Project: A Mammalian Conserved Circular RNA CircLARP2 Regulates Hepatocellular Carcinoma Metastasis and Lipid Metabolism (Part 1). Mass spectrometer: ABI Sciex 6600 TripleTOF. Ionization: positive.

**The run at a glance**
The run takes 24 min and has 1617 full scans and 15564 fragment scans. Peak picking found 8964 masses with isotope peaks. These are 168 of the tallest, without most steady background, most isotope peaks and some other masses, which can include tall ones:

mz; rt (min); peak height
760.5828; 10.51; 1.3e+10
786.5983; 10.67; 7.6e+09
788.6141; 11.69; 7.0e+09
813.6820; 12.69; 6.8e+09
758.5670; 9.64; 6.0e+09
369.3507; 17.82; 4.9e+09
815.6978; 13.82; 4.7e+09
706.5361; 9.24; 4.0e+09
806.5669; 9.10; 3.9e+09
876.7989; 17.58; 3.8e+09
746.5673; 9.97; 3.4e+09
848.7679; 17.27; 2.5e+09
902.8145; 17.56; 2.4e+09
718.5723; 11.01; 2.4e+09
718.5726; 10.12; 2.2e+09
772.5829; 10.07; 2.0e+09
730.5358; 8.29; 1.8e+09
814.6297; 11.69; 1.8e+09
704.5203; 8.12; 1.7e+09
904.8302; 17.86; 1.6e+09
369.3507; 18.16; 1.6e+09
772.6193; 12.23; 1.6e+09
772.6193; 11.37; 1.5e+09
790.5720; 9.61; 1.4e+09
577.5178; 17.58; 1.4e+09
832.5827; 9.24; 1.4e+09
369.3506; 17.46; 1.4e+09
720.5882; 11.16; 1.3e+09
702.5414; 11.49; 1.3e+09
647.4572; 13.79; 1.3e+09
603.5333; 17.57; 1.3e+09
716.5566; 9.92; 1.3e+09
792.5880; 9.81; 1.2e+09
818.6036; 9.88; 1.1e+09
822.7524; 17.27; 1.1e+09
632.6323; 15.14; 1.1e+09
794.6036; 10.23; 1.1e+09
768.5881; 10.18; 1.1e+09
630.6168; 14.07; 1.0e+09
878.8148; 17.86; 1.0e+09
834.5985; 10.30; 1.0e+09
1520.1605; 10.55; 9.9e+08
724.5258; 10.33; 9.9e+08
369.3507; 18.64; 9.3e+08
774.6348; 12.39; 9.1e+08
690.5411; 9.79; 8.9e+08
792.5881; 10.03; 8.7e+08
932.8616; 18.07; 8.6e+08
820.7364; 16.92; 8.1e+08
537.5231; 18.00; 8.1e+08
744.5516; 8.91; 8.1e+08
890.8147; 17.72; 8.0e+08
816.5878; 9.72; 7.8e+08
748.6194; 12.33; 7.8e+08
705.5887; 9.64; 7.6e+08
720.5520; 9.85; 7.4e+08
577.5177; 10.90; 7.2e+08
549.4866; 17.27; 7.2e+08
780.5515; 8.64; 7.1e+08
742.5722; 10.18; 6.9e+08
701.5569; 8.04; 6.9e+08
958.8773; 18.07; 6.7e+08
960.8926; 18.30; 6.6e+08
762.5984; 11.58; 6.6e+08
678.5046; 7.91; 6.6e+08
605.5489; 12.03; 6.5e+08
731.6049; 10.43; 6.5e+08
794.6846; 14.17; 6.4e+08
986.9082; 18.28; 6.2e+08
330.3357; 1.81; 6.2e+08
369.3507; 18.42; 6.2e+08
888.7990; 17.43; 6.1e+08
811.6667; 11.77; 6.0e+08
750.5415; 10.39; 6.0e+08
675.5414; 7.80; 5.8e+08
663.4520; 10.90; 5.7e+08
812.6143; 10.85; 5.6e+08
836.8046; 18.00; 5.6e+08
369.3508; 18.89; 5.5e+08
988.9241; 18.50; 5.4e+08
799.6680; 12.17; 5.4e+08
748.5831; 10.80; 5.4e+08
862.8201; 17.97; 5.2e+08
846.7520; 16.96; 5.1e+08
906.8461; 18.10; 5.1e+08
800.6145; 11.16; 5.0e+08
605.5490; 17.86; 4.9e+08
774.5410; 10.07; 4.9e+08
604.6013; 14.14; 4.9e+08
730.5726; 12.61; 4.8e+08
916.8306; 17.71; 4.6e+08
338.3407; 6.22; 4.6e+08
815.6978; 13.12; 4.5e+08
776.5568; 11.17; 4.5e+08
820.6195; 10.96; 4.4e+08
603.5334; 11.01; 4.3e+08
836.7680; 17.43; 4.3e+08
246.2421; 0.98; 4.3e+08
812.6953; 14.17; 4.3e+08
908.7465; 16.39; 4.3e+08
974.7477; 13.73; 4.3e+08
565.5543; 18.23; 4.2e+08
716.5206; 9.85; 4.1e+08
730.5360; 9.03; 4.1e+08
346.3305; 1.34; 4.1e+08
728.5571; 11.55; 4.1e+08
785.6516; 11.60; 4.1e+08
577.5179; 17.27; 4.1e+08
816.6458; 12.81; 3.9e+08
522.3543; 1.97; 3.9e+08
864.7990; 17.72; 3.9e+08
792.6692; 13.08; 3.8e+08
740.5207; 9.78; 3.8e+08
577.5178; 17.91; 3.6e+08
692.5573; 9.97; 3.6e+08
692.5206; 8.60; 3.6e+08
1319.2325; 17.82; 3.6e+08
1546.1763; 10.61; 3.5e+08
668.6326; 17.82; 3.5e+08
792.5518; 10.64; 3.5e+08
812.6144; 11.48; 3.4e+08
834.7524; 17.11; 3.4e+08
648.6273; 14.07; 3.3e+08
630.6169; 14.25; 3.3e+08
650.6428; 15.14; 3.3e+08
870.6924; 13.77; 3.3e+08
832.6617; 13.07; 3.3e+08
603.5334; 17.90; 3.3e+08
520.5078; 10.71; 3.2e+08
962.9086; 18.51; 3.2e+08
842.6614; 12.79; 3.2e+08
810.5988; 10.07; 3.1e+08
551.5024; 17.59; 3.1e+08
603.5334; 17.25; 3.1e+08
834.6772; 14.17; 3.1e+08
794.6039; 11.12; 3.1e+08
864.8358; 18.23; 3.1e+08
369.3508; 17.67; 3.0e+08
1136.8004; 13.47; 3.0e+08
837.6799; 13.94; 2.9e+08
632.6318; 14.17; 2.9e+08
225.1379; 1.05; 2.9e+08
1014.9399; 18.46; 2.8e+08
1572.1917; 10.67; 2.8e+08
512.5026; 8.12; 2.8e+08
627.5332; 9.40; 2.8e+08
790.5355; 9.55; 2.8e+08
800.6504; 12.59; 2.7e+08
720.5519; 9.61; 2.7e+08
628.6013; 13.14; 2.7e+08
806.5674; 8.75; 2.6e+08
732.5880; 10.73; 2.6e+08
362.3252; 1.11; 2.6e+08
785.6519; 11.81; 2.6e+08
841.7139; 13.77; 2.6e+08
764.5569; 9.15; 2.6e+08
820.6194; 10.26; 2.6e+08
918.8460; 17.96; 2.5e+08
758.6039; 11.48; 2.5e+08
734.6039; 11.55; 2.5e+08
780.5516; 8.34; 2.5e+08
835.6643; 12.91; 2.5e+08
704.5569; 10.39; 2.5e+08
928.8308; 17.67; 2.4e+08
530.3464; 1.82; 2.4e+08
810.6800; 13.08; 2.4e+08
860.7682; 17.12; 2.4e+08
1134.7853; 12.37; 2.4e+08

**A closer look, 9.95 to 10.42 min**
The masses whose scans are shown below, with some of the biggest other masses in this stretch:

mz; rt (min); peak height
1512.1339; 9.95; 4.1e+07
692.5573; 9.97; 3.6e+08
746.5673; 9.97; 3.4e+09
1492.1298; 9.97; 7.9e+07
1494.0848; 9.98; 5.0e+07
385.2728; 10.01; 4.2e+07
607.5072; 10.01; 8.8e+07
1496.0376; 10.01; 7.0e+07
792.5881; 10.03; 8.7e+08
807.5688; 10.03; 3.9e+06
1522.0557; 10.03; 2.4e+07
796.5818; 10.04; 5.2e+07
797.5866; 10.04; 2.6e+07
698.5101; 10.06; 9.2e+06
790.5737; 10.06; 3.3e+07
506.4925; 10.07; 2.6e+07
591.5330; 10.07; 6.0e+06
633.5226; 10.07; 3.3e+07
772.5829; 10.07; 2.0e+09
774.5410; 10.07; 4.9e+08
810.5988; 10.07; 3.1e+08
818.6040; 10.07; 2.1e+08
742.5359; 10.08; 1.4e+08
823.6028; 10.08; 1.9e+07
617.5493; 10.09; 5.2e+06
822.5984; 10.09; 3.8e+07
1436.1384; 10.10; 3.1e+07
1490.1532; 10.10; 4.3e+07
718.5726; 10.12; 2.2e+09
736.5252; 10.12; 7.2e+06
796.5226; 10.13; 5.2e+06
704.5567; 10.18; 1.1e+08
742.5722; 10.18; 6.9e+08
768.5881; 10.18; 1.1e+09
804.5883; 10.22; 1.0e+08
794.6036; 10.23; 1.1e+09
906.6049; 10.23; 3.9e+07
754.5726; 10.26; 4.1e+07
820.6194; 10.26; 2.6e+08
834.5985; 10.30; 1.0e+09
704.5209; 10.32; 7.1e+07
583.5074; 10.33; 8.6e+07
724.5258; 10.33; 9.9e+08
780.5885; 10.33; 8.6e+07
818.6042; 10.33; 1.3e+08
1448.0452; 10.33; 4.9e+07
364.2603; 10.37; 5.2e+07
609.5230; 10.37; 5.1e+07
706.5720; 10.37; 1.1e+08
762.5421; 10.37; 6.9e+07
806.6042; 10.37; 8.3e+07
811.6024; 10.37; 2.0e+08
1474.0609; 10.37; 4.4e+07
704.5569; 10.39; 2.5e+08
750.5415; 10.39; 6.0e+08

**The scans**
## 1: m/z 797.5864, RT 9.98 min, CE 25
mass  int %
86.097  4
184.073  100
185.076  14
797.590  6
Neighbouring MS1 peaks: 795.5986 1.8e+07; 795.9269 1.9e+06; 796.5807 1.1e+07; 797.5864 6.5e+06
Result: Best ion formula, uncertain: C45H83NO8P+.

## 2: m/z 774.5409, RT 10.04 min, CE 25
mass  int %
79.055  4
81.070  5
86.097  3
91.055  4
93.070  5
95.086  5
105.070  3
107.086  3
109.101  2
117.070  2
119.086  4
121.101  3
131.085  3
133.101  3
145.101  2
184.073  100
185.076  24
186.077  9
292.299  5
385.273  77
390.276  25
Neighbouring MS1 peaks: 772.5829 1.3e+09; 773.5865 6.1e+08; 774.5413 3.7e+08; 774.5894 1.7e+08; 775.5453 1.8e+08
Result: Ion formula C45H77NO7P+; adduct and structure open. Likely class: Glycerophospholipids.
Fragment ions:
  79.055 = C6H7+
  81.070 = C6H9+
  91.055 = C7H7+
  93.070 = C7H9+
  95.086 = C7H11+
  184.073 = C5H15NO4P+
  292.299 = C20H38N+
  385.273 = C18H42O6P+
  390.276 = C24H38O4+•

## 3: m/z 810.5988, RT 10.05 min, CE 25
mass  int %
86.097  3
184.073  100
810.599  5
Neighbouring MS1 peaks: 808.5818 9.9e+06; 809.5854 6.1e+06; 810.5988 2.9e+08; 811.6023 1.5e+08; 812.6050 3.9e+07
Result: Likely formula C46H84NO8P ([M+H]+, ion C46H85NO8P+). Likely class: Glycerophospholipids.
Fragment ions:
  184.073 = C5H15NO4P+
  810.599 = C46H85NO8P+ precursor

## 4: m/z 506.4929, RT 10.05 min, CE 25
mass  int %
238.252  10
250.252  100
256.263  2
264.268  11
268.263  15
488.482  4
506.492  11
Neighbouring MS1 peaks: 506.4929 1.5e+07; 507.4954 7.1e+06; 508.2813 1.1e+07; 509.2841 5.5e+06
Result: Likely formula C33H65NO3 ([M+H-H2O]+, ion C33H64NO2+). Likely class: Sphingolipids.
Fragment ions:
  238.252 = C16H32N+
  250.252 = C17H32N+
  264.268 = C18H34N+
  268.263 = C17H34NO+
  506.492 = C33H64NO2+ precursor

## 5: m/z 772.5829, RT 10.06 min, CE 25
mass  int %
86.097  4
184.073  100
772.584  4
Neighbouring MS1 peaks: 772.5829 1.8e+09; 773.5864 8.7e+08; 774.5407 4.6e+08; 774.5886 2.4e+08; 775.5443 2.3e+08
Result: Likely formula C43H82NO8P ([M+H]+, ion C43H83NO8P+). Likely class: Glycerophospholipids.
Fragment ions:
  184.073 = C5H15NO4P+
  772.584 = C43H83NO8P+ precursor

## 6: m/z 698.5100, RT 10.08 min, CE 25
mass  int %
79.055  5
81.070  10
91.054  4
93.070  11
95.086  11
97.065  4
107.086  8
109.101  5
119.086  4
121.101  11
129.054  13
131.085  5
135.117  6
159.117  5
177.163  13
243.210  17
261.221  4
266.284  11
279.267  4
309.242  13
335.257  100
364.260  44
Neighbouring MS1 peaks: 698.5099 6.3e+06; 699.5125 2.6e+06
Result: Ion formula C39H73NO7P+; adduct and structure open. Likely class: Glycerophospholipids.
Fragment ions:
  79.055 = C6H7+
  81.070 = C6H9+
  93.070 = C7H9+
  95.086 = C7H11+
  97.065 = C6H9O+
  107.086 = C8H11+
  109.101 = C8H13+
  121.101 = C9H13+
  129.054 = C6H9O3+
  131.085 = C10H11+
  135.117 = C10H15+
  159.117 = C12H15+
  177.163 = C13H21+
  243.210 = C18H27+
  266.284 = C18H36N+
  309.242 = C19H33O3+
  335.257 = C21H35O3+
  364.260 = C18H39NO4P+

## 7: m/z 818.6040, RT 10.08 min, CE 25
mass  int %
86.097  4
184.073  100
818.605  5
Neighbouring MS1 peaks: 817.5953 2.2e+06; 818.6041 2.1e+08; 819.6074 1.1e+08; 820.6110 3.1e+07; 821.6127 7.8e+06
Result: Likely formula C48H84NO7P ([M+H]+, ion C48H85NO7P+). Likely class: Glycerophospholipids.
Fragment ions:
  184.073 = C5H15NO4P+
  818.605 = C48H85NO7P+ precursor

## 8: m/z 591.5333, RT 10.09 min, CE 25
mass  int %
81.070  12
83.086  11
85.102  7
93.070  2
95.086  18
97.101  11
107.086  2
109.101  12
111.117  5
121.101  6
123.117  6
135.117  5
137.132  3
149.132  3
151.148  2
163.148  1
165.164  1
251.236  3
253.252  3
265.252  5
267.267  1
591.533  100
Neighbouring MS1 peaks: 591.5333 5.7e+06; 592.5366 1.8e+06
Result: Likely formula C38H72O5 ([M+H-H2O]+, ion C38H71O4+). Likely class: Glycerolipids.
Fragment ions:
  81.070 = C6H9+
  83.086 = C6H11+
  85.102 = C6H13+
  93.070 = C7H9+
  95.086 = C7H11+
  97.101 = C7H13+
  107.086 = C8H11+
  109.101 = C8H13+
  111.117 = C8H15+
  121.101 = C9H13+
  123.117 = C9H15+
  135.117 = C10H15+
  137.132 = C10H17+
  149.132 = C11H17+
  151.148 = C11H19+
  163.148 = C12H19+
  165.164 = C12H21+
  251.236 = C17H31O+
  253.252 = C17H33O+
  265.252 = C18H33O+
  591.533 = C38H71O4+ precursor

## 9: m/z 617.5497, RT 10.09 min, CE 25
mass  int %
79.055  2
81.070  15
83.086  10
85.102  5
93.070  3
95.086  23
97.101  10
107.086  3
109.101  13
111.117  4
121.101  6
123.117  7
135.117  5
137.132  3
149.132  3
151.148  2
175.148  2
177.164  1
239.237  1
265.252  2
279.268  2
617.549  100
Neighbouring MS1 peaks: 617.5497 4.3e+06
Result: Best ion formula, uncertain: C40H73O4+.
Fragment ions:
  79.055 = C6H7+
  81.070 = C6H9+
  83.086 = C6H11+
  85.102 = C6H13+
  93.070 = C7H9+
  95.086 = C7H11+
  97.101 = C7H13+
  107.086 = C8H11+
  109.101 = C8H13+
  111.117 = C8H15+
  121.101 = C9H13+
  123.117 = C9H15+
  135.117 = C10H15+
  137.132 = C10H17+
  149.132 = C11H17+
  151.148 = C11H19+
  175.148 = C13H19+
  177.164 = C13H21+
  239.237 = C16H31O+
  265.252 = C18H33O+
  279.268 = C19H35O+
  617.549 = C40H73O4+ precursor

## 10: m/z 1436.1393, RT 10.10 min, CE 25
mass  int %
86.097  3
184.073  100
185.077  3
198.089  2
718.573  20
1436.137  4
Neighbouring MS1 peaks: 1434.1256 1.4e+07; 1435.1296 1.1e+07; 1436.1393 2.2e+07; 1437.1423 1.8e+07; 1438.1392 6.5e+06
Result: Lipid PC O-32:1 (C40H80NO7P, [2M+H]+); chains and positions are not fixed. Another ion of the same compound would help confirm this.
Fragment ions:
  184.073 = C5H15NO4P+
  1436.137 = C80H161N2O14P2+ precursor

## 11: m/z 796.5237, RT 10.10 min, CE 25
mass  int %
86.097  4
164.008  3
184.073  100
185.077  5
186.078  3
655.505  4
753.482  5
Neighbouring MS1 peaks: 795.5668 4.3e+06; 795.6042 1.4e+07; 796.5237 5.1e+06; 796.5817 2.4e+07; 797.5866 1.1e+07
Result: Lipid PC 34:2 (C42H80NO8P, [M+K]+); chains and positions are not fixed. Another ion of the same compound would help confirm this.
Fragment ions:
  86.097 = C5H12N+
  753.482 = C40H75KO8P+

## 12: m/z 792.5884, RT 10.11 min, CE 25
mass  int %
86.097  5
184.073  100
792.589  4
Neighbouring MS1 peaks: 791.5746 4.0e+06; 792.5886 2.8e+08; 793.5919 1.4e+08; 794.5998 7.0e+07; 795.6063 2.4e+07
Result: Likely the lipid PC O-38:6 (C46H82NO7P, [M+H]+).
Fragment ions:
  86.097 = C5H12N+
  184.073 = C5H15NO4P+
  792.589 = C46H83NO7P+ precursor

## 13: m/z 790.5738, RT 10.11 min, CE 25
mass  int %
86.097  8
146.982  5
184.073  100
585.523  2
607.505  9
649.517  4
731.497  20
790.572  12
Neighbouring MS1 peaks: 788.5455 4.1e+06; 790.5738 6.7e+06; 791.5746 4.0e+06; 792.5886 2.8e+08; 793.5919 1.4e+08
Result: Best ion formula, uncertain: C44H82NNaO7P+. Likely class: Glycerophospholipids.
Fragment ions:
  86.097 = C5H12N+
  146.982 = C2H5NaO4P+
  731.497 = C41H73NaO7P+
  790.572 = C44H82NNaO7P+ precursor

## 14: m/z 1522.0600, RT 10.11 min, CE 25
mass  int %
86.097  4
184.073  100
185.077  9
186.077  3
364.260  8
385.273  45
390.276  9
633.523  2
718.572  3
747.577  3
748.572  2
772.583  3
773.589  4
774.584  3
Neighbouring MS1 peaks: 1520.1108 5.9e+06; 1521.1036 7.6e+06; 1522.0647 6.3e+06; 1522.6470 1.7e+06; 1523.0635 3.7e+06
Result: Likely the lipid PE O-38:6 (C43H76NO7P, [2M+Na]+). Another ion of the same compound would help confirm this.
Fragment ions:
  86.097 = C5H12N+

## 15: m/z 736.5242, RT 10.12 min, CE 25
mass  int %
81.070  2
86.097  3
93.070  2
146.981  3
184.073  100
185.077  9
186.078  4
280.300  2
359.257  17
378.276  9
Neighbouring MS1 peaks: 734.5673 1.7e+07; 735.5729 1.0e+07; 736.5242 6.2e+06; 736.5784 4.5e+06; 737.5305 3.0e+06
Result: Likely formula C42H74NO7P ([M+H]+, ion C42H75NO7P+). Likely class: Glycerophospholipids.
Fragment ions:
  184.073 = C5H15NO4P+
  359.257 = C23H35O3+
  378.276 = C19H41NO4P+

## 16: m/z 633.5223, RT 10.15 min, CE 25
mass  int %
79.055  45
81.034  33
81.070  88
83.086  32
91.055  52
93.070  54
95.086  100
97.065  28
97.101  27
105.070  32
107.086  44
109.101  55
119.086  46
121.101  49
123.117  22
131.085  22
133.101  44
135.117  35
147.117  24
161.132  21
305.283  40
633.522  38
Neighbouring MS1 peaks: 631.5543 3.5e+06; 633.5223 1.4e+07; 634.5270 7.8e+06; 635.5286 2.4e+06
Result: Best ion formula, uncertain: C43H69O3+.
Fragment ions:
  79.055 = C6H7+
  81.034 = C5H5O+
  81.070 = C6H9+
  83.086 = C6H11+
  91.055 = C7H7+
  93.070 = C7H9+
  95.086 = C7H11+
  97.065 = C6H9O+
  97.101 = C7H13+
  105.070 = C8H9+
  107.086 = C8H11+
  109.101 = C8H13+
  119.086 = C9H11+
  121.101 = C9H13+
  123.117 = C9H15+
  131.085 = C10H11+
  133.101 = C10H13+
  135.117 = C10H15+
  147.117 = C11H15+
  161.132 = C12H17+
  305.283 = C21H37O+
  633.522 = C43H69O3+ precursor

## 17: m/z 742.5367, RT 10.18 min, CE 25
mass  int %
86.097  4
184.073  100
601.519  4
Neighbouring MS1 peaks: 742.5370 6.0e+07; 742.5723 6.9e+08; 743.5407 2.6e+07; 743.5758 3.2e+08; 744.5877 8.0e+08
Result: Lipid PE 36:3 (C41H76NO8P, [M+H]+); chains and positions are not fixed.
Fragment ions:
  184.073 = C5H15NO4P+

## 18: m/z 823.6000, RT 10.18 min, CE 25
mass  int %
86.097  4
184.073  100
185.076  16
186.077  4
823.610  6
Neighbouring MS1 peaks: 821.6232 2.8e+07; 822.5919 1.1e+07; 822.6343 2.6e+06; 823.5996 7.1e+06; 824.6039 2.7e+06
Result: Best ion formula, uncertain: C47H85NO8P+.

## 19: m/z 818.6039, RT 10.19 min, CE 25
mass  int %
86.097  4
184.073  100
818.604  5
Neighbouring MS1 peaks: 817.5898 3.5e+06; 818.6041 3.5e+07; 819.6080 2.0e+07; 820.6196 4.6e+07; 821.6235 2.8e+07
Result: Likely formula C48H84NO7P ([M+H]+, ion C48H85NO7P+). Likely class: Glycerophospholipids.
Fragment ions:
  184.073 = C5H15NO4P+
  818.604 = C48H85NO7P+ precursor

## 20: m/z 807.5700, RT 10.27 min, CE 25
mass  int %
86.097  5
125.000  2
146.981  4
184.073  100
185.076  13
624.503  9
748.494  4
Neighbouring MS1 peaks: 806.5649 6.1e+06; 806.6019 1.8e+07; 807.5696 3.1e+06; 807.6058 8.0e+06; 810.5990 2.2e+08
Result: Likely the lipid PC 38:6 (C46H80NO8P, [M+H]+). The selected precursor is its M+1 isotope peak. The spectrum may be mixed.

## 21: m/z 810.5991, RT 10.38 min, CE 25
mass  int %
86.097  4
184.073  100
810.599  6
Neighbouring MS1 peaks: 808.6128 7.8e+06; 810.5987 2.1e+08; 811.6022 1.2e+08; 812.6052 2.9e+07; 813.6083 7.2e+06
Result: Likely formula C46H84NO8P ([M+H]+, ion C46H85NO8P+). Likely class: Glycerophospholipids.
Fragment ions:
  184.073 = C5H15NO4P+
  810.599 = C46H85NO8P+ precursor

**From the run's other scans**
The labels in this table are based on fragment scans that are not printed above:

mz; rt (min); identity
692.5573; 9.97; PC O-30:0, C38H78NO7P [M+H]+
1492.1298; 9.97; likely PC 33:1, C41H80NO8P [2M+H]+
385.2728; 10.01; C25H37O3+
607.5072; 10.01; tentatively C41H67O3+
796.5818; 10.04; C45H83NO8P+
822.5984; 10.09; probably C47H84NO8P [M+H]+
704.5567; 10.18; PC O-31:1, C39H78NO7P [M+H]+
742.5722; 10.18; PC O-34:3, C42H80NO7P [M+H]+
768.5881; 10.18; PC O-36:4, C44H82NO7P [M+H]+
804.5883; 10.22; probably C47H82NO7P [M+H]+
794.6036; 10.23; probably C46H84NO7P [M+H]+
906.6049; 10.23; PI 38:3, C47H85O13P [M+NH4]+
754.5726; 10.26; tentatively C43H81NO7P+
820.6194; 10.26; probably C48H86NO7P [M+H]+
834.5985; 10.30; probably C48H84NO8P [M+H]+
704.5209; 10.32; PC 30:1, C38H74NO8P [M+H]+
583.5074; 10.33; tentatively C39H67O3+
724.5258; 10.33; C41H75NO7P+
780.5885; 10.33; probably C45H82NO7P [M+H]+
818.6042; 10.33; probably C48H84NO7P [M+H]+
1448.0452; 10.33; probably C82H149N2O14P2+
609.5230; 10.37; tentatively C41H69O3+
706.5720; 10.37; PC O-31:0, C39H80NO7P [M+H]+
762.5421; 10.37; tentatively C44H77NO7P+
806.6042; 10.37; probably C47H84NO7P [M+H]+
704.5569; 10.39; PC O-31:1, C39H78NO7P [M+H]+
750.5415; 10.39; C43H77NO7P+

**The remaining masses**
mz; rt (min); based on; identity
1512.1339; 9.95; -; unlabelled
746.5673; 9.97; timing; probably [M+H]+ of the molecule that gives 1492.1298 (likely PC 33:1)
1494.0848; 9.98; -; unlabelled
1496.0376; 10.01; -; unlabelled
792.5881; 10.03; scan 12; likely PC O-38:6, C46H82NO7P [M+H]+
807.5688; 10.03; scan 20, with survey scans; probably an isotope peak of 806.5639
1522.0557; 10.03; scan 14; likely PE O-38:6, C43H76NO7P [2M+Na]+
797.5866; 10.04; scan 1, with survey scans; probably an isotope peak of 796.5818
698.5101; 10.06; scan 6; C39H73NO7P+
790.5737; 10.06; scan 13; tentatively C44H82NNaO7P+
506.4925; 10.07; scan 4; probably C33H65NO3 [M+H-H2O]+
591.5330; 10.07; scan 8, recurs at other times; probably C38H72O5 [M+H-H2O]+ (perhaps background, or a peak's tail)
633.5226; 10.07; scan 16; tentatively C43H69O3+
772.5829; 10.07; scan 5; probably C43H82NO8P [M+H]+
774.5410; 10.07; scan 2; C45H77NO7P+
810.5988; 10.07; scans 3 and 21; probably C46H84NO8P [M+H]+
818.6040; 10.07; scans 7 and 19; probably C48H84NO7P [M+H]+
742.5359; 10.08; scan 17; PE 36:3, C41H76NO8P [M+H]+
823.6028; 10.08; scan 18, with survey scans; probably an isotope peak of 822.5984
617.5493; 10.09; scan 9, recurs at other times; tentatively C40H73O4+ (perhaps background, or a peak's tail)
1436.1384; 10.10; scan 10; likely PC O-32:1, C40H80NO7P [2M+H]+
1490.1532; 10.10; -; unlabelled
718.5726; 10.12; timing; probably [M+H]+ of the molecule that gives 1436.1384 (likely PC O-32:1)
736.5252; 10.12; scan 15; probably C42H74NO7P [M+H]+
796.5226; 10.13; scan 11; likely PC 34:2, C42H80NO8P [M+K]+
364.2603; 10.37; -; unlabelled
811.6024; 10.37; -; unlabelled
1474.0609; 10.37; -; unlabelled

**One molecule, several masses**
- At 9.97 min, 2 masses probably come from one molecule, likely PC 33:1 (C41H80NO8P): 1492.1298 [2M+H]+ and 746.5673 [M+H]+.
- At 10.10 min, 2 masses probably come from one molecule, likely PC O-32:1 (C40H80NO7P): 1436.1384 [2M+H]+ and 718.5726 [M+H]+.